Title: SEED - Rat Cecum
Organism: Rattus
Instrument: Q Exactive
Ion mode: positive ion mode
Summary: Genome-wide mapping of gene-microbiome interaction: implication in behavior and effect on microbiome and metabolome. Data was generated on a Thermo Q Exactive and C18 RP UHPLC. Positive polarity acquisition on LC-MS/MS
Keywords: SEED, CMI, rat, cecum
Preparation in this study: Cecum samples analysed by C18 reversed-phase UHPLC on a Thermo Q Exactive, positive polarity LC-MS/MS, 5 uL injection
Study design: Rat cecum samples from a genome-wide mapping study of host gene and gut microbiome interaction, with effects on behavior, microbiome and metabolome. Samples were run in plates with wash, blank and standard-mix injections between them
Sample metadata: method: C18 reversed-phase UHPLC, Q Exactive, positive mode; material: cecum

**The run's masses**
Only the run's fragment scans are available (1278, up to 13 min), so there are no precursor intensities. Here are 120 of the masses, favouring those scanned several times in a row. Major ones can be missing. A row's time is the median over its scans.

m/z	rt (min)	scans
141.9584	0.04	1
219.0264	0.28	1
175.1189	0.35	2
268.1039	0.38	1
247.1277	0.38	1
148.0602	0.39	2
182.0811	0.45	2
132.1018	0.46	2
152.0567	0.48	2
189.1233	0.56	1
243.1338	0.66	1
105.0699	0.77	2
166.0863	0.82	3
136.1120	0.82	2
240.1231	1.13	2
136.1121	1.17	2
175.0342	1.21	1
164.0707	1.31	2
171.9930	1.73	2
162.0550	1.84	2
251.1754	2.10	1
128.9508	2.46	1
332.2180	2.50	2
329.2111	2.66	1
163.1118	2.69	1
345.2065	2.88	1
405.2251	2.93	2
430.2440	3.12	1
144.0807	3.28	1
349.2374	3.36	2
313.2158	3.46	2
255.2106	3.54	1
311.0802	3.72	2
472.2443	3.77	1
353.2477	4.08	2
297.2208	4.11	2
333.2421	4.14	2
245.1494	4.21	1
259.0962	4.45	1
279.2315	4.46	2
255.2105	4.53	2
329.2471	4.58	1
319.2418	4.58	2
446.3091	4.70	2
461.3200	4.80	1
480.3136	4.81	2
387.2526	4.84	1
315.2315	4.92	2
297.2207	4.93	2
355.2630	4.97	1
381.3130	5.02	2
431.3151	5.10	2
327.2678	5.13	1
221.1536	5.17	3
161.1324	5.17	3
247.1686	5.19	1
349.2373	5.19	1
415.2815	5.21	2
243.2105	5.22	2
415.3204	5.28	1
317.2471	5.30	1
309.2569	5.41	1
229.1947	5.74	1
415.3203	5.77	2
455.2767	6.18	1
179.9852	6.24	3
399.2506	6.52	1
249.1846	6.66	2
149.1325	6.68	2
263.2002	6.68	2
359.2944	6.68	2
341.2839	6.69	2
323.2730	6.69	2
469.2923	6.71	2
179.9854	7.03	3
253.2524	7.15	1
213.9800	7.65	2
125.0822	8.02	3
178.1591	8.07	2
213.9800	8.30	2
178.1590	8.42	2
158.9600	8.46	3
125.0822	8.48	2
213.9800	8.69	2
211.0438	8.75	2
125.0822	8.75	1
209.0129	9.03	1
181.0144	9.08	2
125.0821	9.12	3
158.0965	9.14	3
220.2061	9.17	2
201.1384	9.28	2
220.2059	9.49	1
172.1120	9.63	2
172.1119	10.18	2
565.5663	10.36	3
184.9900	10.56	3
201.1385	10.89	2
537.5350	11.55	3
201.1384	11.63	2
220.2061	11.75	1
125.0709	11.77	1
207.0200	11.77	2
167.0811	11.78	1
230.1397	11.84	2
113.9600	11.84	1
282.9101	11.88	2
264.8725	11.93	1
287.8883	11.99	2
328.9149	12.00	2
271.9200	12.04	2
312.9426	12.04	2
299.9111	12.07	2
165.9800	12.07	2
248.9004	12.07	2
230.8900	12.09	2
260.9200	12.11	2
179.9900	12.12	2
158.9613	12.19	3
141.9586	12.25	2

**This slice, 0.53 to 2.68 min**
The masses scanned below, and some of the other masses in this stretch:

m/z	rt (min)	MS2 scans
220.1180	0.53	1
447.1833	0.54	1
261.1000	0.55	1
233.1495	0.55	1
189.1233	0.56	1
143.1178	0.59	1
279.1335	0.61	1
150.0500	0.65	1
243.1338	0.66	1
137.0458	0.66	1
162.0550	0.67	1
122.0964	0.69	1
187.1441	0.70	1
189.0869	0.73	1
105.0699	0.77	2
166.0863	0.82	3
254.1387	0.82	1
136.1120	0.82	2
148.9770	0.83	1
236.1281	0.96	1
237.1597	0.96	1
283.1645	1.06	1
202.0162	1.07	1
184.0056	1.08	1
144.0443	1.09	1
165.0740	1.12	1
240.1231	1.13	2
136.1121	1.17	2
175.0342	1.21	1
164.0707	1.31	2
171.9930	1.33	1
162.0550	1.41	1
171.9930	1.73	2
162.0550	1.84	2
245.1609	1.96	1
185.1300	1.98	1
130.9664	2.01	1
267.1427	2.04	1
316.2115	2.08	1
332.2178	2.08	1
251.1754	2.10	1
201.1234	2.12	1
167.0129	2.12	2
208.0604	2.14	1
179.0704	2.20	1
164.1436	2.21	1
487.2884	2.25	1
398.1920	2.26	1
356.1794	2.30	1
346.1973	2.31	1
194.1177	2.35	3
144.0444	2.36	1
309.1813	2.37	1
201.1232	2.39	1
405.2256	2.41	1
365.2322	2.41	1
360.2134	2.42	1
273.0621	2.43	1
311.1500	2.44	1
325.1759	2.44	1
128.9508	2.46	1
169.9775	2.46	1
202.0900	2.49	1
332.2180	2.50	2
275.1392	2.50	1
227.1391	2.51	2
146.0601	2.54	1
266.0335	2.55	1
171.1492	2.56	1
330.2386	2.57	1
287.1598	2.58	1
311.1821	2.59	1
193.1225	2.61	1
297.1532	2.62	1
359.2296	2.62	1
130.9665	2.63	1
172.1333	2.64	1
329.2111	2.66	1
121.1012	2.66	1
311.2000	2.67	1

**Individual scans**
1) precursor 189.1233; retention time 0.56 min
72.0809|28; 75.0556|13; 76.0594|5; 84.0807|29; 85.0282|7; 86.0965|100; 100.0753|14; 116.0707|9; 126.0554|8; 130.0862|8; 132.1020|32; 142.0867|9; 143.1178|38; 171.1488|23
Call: Level 3: C8H16N2O3 | [M+H]+ | Gly-Ile or isomer | CC(CC)C(N=C(O)CN)C(=O)O The isomer Gly-Leu (CC(C)CC(NC(=O)CN)C(=O)O) fits about as well.

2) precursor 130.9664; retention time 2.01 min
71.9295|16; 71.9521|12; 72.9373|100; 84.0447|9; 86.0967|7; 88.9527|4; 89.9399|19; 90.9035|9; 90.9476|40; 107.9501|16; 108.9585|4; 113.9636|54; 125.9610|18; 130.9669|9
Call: Reads as inorganic or metal-containing ion.

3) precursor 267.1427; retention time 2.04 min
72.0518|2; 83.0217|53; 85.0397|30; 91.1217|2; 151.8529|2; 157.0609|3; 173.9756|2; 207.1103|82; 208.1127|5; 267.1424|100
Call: Low-mass fragments fit 85.0397 C3H5N2O+. Formula candidates: C10H20N4NaO3+, score 0.09. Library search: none.

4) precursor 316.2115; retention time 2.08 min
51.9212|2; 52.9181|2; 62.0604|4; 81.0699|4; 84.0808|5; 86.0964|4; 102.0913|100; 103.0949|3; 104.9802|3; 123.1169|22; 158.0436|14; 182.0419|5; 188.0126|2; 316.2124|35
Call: C16H30NO5+; most likely C16H29NO5 as [M+H]+. No structure assigned.
Chance of each structure for C16H29NO5 [M+H]+:
- COC(=O)CCC(=O)OCCN1C(C)(C)CC(O)CC1(C)C, p=0.11
- CC1(C)CC(OC(=O)CCCC(=O)O)CC(C)(C)N1CCO (in silico), p=0.03
- COC(=O)CCC(=O)OC1CC(C)(C)N(CCO)C(C)(C)C1 (in silico), p=0.03
- none of these, p=0.83

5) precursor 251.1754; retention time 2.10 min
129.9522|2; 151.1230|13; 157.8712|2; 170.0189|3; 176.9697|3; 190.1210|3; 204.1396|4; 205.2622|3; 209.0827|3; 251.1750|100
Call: Best ion formula, uncertain: C14H23N2O2+.

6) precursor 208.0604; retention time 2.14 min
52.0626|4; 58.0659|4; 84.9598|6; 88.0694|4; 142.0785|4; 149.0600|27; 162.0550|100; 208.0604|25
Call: Neutral losses: CH2O2 to 162.0550. C10H10NO4+; most likely C10H9NO4 as [M+H]+. No structure assigned.

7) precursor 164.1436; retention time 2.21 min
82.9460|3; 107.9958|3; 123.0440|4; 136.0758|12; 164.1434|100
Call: Best ion formula, uncertain: C11H18N+.

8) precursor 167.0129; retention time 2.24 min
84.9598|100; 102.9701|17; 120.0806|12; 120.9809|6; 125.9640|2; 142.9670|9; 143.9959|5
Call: Likely calcium adduct ion: CaC5H7N2O2+.

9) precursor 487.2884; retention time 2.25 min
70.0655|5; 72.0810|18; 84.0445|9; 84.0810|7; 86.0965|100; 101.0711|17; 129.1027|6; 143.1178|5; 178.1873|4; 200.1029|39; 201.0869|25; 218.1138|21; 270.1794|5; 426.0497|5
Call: C21H39N6O7+; most likely C21H38N6O7 as [M+H]+. No structure assigned. This scan alone may not settle the call.

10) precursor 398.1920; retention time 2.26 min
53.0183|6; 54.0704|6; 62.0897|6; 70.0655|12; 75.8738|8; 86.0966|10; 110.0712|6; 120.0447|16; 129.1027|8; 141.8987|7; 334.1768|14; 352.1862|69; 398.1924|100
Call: Ion C18H28N3O7+; neutral C18H27N3O7, RDBE 7; structure open.

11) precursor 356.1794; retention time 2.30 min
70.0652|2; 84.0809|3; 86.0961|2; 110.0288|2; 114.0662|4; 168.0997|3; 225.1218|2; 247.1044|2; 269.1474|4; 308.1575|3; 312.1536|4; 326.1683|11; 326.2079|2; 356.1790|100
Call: Neutral losses: CH2O to 326.1683. C14H27N3NaO6+; most likely C14H27N3O6 as [M+Na]+. No structure assigned.

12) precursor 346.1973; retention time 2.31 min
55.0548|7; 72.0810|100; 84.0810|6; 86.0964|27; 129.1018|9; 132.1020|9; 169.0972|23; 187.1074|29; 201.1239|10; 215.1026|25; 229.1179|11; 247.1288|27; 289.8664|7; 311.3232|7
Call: C15H28N3O6+; most likely C15H27N3O6 as [M+H]+. No structure assigned.
Chance of each structure for C15H27N3O6 [M+H]+:
- Val-Asp-Ile, CCC(C)C(NC(=O)C(CC(=O)O)NC(=O)C(N)C(C)C)C(=O)O, p=0.09
- Val-Asp-Leu, CC(C)CC(NC(=O)C(CC(=O)O)NC(=O)C(N)C(C)C)C(=O)O, p=0.07
- none of these, p=0.84

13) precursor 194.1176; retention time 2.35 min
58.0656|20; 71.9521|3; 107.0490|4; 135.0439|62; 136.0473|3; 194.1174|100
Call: Neutral losses: C3H9N to 135.0439. Tentatively (4-carboxyphenyl)methyl-trimethylazanium, C[N+](C)(C)Cc1ccc(C(=O)O)cc1 (C11H16NO2, [M]+).
Chance of each structure for C11H16NO2 [M]+:
- (4-carboxyphenyl)methyl-trimethylazanium, C[N+](C)(C)Cc1ccc(C(=O)O)cc1, p=0.58
- (3-carboxyphenyl)methyl-trimethylazanium, C[N+](C)(C)Cc1cccc(C(=O)O)c1, p=0.06
- none of these, p=0.36

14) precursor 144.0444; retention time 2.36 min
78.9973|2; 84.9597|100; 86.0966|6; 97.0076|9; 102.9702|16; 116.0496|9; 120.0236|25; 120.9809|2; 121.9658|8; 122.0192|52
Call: Best ion formula, uncertain: C9H6NO+. Another ion of the same compound would help confirm this. Much of the strong signal is not assigned to this ion.

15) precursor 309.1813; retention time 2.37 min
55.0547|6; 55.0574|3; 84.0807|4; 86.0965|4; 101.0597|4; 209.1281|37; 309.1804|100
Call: Best ion formula, uncertain: C16H25N2O4+.

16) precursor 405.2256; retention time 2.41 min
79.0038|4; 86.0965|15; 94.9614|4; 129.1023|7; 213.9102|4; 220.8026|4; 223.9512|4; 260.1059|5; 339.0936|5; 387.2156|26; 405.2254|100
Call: Neutral losses: H2O to 387.2156. Low-mass fragments fit 129.1023 C6H13N2O+, 86.0965 C5H12N+. No confident formula. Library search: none.

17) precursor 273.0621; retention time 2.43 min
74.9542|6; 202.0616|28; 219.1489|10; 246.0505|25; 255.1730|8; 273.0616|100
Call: Neutral losses: HCN to 246.0505. Best ion formula, uncertain: C12H9N4O4+. This scan alone may not settle the call.
Chance of each structure for C12H8N4O4 [M+H]+:
- 10-methyl-2,4-dioxobenzo[g]pteridine-7-carboxylic acid, Cn1c2nc(=O)[nH]c(=O)c-2nc2cc(C(=O)O)ccc21, p=0.07
- 8-methyl-2,4-dioxo-1H-benzo[g]pteridine-7-carboxylic acid, Cc1cc2nc3[nH]c(=O)[nH]c(=O)c3nc2cc1C(=O)O, p=0.03
- none of these, p=0.90

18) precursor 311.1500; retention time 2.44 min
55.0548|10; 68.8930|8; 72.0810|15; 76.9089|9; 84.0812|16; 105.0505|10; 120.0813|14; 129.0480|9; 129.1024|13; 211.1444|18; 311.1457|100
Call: Best ion formula, uncertain: C17H19N4O2+.
Chance of each structure for C17H15N3O2 [M+NH4]+:
- CC1=NN=C(c2ccc(N)cc2)c2cc3c(cc2C1)OCO3, p=0.22
- none of these, p=0.78

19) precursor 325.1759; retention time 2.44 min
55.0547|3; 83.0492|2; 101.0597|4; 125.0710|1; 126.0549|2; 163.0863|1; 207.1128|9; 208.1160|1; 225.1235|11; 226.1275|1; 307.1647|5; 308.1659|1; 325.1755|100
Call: Neutral losses: H2O to 307.1647. Best ion formula, uncertain: C16H25N2O5+. This scan alone may not settle the call.

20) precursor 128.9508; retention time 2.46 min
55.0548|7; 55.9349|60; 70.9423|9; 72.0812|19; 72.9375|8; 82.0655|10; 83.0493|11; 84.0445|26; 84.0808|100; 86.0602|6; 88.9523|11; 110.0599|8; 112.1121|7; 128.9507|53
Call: No confident formula. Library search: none.

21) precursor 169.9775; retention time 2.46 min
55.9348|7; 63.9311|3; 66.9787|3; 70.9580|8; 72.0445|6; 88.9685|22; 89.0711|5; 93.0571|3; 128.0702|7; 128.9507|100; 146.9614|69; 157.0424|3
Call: Reads as inorganic or metal-containing ion.

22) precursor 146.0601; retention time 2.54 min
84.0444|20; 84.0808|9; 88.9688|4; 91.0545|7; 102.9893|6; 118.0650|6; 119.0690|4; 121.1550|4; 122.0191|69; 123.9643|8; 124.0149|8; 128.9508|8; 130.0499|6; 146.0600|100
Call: Composition C9H8NO+; not identified further.

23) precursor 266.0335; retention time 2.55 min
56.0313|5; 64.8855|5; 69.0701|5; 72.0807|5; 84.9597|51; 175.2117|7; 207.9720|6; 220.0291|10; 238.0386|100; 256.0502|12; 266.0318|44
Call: Likely calcium adduct ion: CaC10H12NO5+.

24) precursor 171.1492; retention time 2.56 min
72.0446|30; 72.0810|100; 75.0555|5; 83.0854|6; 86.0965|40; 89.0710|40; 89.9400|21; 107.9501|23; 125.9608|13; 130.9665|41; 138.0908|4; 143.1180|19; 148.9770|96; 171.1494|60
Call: Neutral losses: C2H4 to 143.1180. Tentatively 3-Cyclohexyl-1,1-dimethylurea, CN(C)C(=O)NC1CCCCC1 (C9H18N2O, [M+H]+).
Chance of each structure for C9H18N2O [M+H]+:
- 3-Cyclohexyl-1,1-dimethylurea, CN(C)C(=O)NC1CCCCC1, p=0.57
- none of these, p=0.43

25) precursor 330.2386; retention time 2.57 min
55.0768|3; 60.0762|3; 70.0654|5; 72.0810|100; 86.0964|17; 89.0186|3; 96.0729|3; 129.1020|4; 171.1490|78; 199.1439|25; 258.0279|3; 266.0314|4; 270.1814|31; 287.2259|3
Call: C16H32N3O4+; most likely C16H31N3O4 as [M+H]+. No structure assigned.
Chance of each structure for C16H31N3O4 [M+H]+:
- Val-Val-Leu, CC(C)CC(NC(=O)C(NC(=O)C(N)C(C)C)C(C)C)C(=O)O, p=0.29
- Val-Val-Ile, CCC(C)C(NC(=O)C(NC(=O)C(N)C(C)C)C(C)C)C(=O)O, p=0.18
- none of these, p=0.53

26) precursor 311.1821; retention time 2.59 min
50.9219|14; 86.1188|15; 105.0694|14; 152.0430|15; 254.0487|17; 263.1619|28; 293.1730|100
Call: Low-mass fragments fit 105.0694 C8H9+. No confident formula. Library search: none.

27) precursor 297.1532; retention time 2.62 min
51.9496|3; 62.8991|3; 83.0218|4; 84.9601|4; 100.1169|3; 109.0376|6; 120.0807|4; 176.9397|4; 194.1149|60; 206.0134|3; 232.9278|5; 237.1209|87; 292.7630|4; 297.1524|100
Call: Formula candidates: C11H22N4NaO4+, score 0.10. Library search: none.

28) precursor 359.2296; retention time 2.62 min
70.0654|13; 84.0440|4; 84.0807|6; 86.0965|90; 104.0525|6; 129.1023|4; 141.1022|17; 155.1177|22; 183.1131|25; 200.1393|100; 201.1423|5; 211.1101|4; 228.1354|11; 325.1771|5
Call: [M+H]+ of C16H30N4O5; a weak lead is Asn-Ile-Leu, CCC(C)C(NC(=O)C(N)CC(N)=O)C(=O)NC(CC(C)C)C(=O)O or something close to it.

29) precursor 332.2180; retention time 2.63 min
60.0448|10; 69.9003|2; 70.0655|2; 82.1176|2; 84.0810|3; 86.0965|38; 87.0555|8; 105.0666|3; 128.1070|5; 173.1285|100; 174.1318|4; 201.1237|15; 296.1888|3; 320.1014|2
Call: C15H30N3O5+; most likely C15H29N3O5 as [M+H]+. No structure assigned.
Chance of each structure for C15H29N3O5 [M+H]+:
- Ser-Ile-Ile, CCC(C)C(NC(=O)C(NC(=O)C(N)CO)C(C)CC)C(=O)O, p=0.16
- Ser-Ile-Leu, CCC(C)C(NC(=O)C(N)CO)C(=O)NC(CC(C)C)C(=O)O, p=0.10
- Ser-Leu-Leu, CC(C)CC(NC(=O)C(CC(C)C)NC(=O)C(N)CO)C(=O)O, p=0.04
- Ser-Leu-Ile, CCC(C)C(NC(=O)C(CC(C)C)NC(=O)C(N)CO)C(=O)O, p=0.04
- none of these, p=0.66

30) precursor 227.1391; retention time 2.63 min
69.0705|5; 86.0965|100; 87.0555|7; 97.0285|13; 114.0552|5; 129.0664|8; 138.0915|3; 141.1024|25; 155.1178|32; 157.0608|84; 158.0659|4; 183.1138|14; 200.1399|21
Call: Tentatively pentobarbital, CCCC(C)C1(CC)C(=O)NC(=O)NC1=O (C11H18N2O3, [M+H]+).
Chance of each structure for C11H18N2O3 [M+H]+:
- pentobarbital, CCCC(C)C1(CC)C(=O)NC(=O)NC1=O, p=0.69
- 5-ethyl-5-pentan-3-yl-1,3-diazinane-2,4,6-trione, CCC(CC)C1(CC)C(=O)NC(=O)NC1=O, p=0.05
- none of these, p=0.26

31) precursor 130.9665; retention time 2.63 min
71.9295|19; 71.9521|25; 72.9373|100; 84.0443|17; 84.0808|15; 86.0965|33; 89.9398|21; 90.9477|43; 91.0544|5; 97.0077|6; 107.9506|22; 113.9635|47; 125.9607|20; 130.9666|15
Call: Reads as inorganic or metal-containing ion.

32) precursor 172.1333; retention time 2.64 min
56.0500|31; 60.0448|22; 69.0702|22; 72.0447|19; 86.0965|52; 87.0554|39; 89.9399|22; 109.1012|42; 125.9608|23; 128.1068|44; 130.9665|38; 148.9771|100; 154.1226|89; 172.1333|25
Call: Neutral losses: H2O to 154.1226. Composition C9H18NO2+; not identified further.

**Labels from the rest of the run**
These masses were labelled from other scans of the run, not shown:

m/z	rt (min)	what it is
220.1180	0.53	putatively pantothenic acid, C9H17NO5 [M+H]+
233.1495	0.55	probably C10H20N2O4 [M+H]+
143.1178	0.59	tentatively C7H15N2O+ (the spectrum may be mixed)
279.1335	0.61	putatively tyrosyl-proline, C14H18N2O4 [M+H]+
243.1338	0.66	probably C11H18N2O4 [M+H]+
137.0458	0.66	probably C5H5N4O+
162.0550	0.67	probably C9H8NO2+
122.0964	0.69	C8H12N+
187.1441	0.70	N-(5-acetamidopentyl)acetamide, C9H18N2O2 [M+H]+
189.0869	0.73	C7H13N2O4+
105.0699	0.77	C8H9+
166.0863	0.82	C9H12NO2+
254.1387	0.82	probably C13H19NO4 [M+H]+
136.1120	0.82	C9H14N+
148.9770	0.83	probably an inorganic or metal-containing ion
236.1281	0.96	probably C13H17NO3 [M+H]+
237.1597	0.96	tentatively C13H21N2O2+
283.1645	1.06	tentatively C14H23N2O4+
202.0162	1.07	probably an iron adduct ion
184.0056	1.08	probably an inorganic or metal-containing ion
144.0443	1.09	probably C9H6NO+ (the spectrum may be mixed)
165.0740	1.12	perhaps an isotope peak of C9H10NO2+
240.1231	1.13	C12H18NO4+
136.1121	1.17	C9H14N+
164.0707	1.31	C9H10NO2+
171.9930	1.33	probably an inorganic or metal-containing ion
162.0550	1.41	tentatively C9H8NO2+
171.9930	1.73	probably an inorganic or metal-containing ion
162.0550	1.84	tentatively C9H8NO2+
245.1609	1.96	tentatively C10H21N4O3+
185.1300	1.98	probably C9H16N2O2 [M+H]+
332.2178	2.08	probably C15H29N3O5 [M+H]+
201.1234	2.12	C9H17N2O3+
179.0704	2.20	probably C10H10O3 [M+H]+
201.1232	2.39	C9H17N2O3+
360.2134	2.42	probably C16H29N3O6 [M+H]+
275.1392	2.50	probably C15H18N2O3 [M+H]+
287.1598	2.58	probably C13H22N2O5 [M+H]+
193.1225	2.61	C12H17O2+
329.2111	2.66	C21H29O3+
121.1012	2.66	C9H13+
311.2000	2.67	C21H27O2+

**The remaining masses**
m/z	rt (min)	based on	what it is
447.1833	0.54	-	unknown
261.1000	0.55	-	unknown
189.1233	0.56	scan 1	tentatively Gly-Ile or an isomer, C8H16N2O3 [M+H]+
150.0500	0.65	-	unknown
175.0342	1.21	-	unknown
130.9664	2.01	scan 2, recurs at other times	probably an inorganic or metal-containing ion (perhaps background, or a peak's tail)
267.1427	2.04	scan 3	unknown
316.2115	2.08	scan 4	probably C16H29NO5 [M+H]+
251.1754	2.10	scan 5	tentatively C14H23N2O2+
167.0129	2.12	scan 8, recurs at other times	probably a calcium adduct ion (perhaps background, or a peak's tail)
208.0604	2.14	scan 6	probably C10H9NO4 [M+H]+
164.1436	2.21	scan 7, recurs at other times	tentatively C11H18N+ (perhaps background, or a peak's tail)
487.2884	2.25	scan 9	probably C21H38N6O7 [M+H]+
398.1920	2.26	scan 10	C18H28N3O7+
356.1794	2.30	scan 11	probably C14H27N3O6 [M+Na]+
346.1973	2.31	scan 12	probably C15H27N3O6 [M+H]+
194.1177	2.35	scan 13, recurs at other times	tentatively (4-carboxyphenyl)methyl-trimethylazanium, C11H16NO2 [M]+, usually a lab contaminant (perhaps background, or a peak's tail)
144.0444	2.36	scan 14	tentatively C9H6NO+ (the spectrum may be mixed)
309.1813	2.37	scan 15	tentatively C16H25N2O4+
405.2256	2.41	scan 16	unknown
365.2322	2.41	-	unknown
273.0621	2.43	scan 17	tentatively C12H9N4O4+
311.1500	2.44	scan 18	tentatively C17H19N4O2+
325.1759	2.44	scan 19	tentatively C16H25N2O5+
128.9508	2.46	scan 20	unknown
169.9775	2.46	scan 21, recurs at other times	probably an inorganic or metal-containing ion (perhaps background, or a peak's tail)
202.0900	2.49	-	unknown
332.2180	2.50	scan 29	probably C15H29N3O5 [M+H]+
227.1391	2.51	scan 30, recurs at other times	tentatively pentobarbital, C11H18N2O3 [M+H]+ (perhaps background, or a peak's tail)
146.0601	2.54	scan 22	probably C9H8NO+
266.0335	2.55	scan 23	probably a calcium adduct ion
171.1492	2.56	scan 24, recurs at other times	tentatively 3-Cyclohexyl-1,1-dimethylurea, C9H18N2O [M+H]+ (perhaps background, or a peak's tail)
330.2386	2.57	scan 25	probably C16H31N3O4 [M+H]+
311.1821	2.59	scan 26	unknown
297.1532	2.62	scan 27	unknown
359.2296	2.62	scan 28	tentatively Asn-Ile-Leu or an isomer, C16H30N4O5 [M+H]+
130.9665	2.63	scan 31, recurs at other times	probably an inorganic or metal-containing ion (perhaps background, or a peak's tail)
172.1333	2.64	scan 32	C9H18NO2+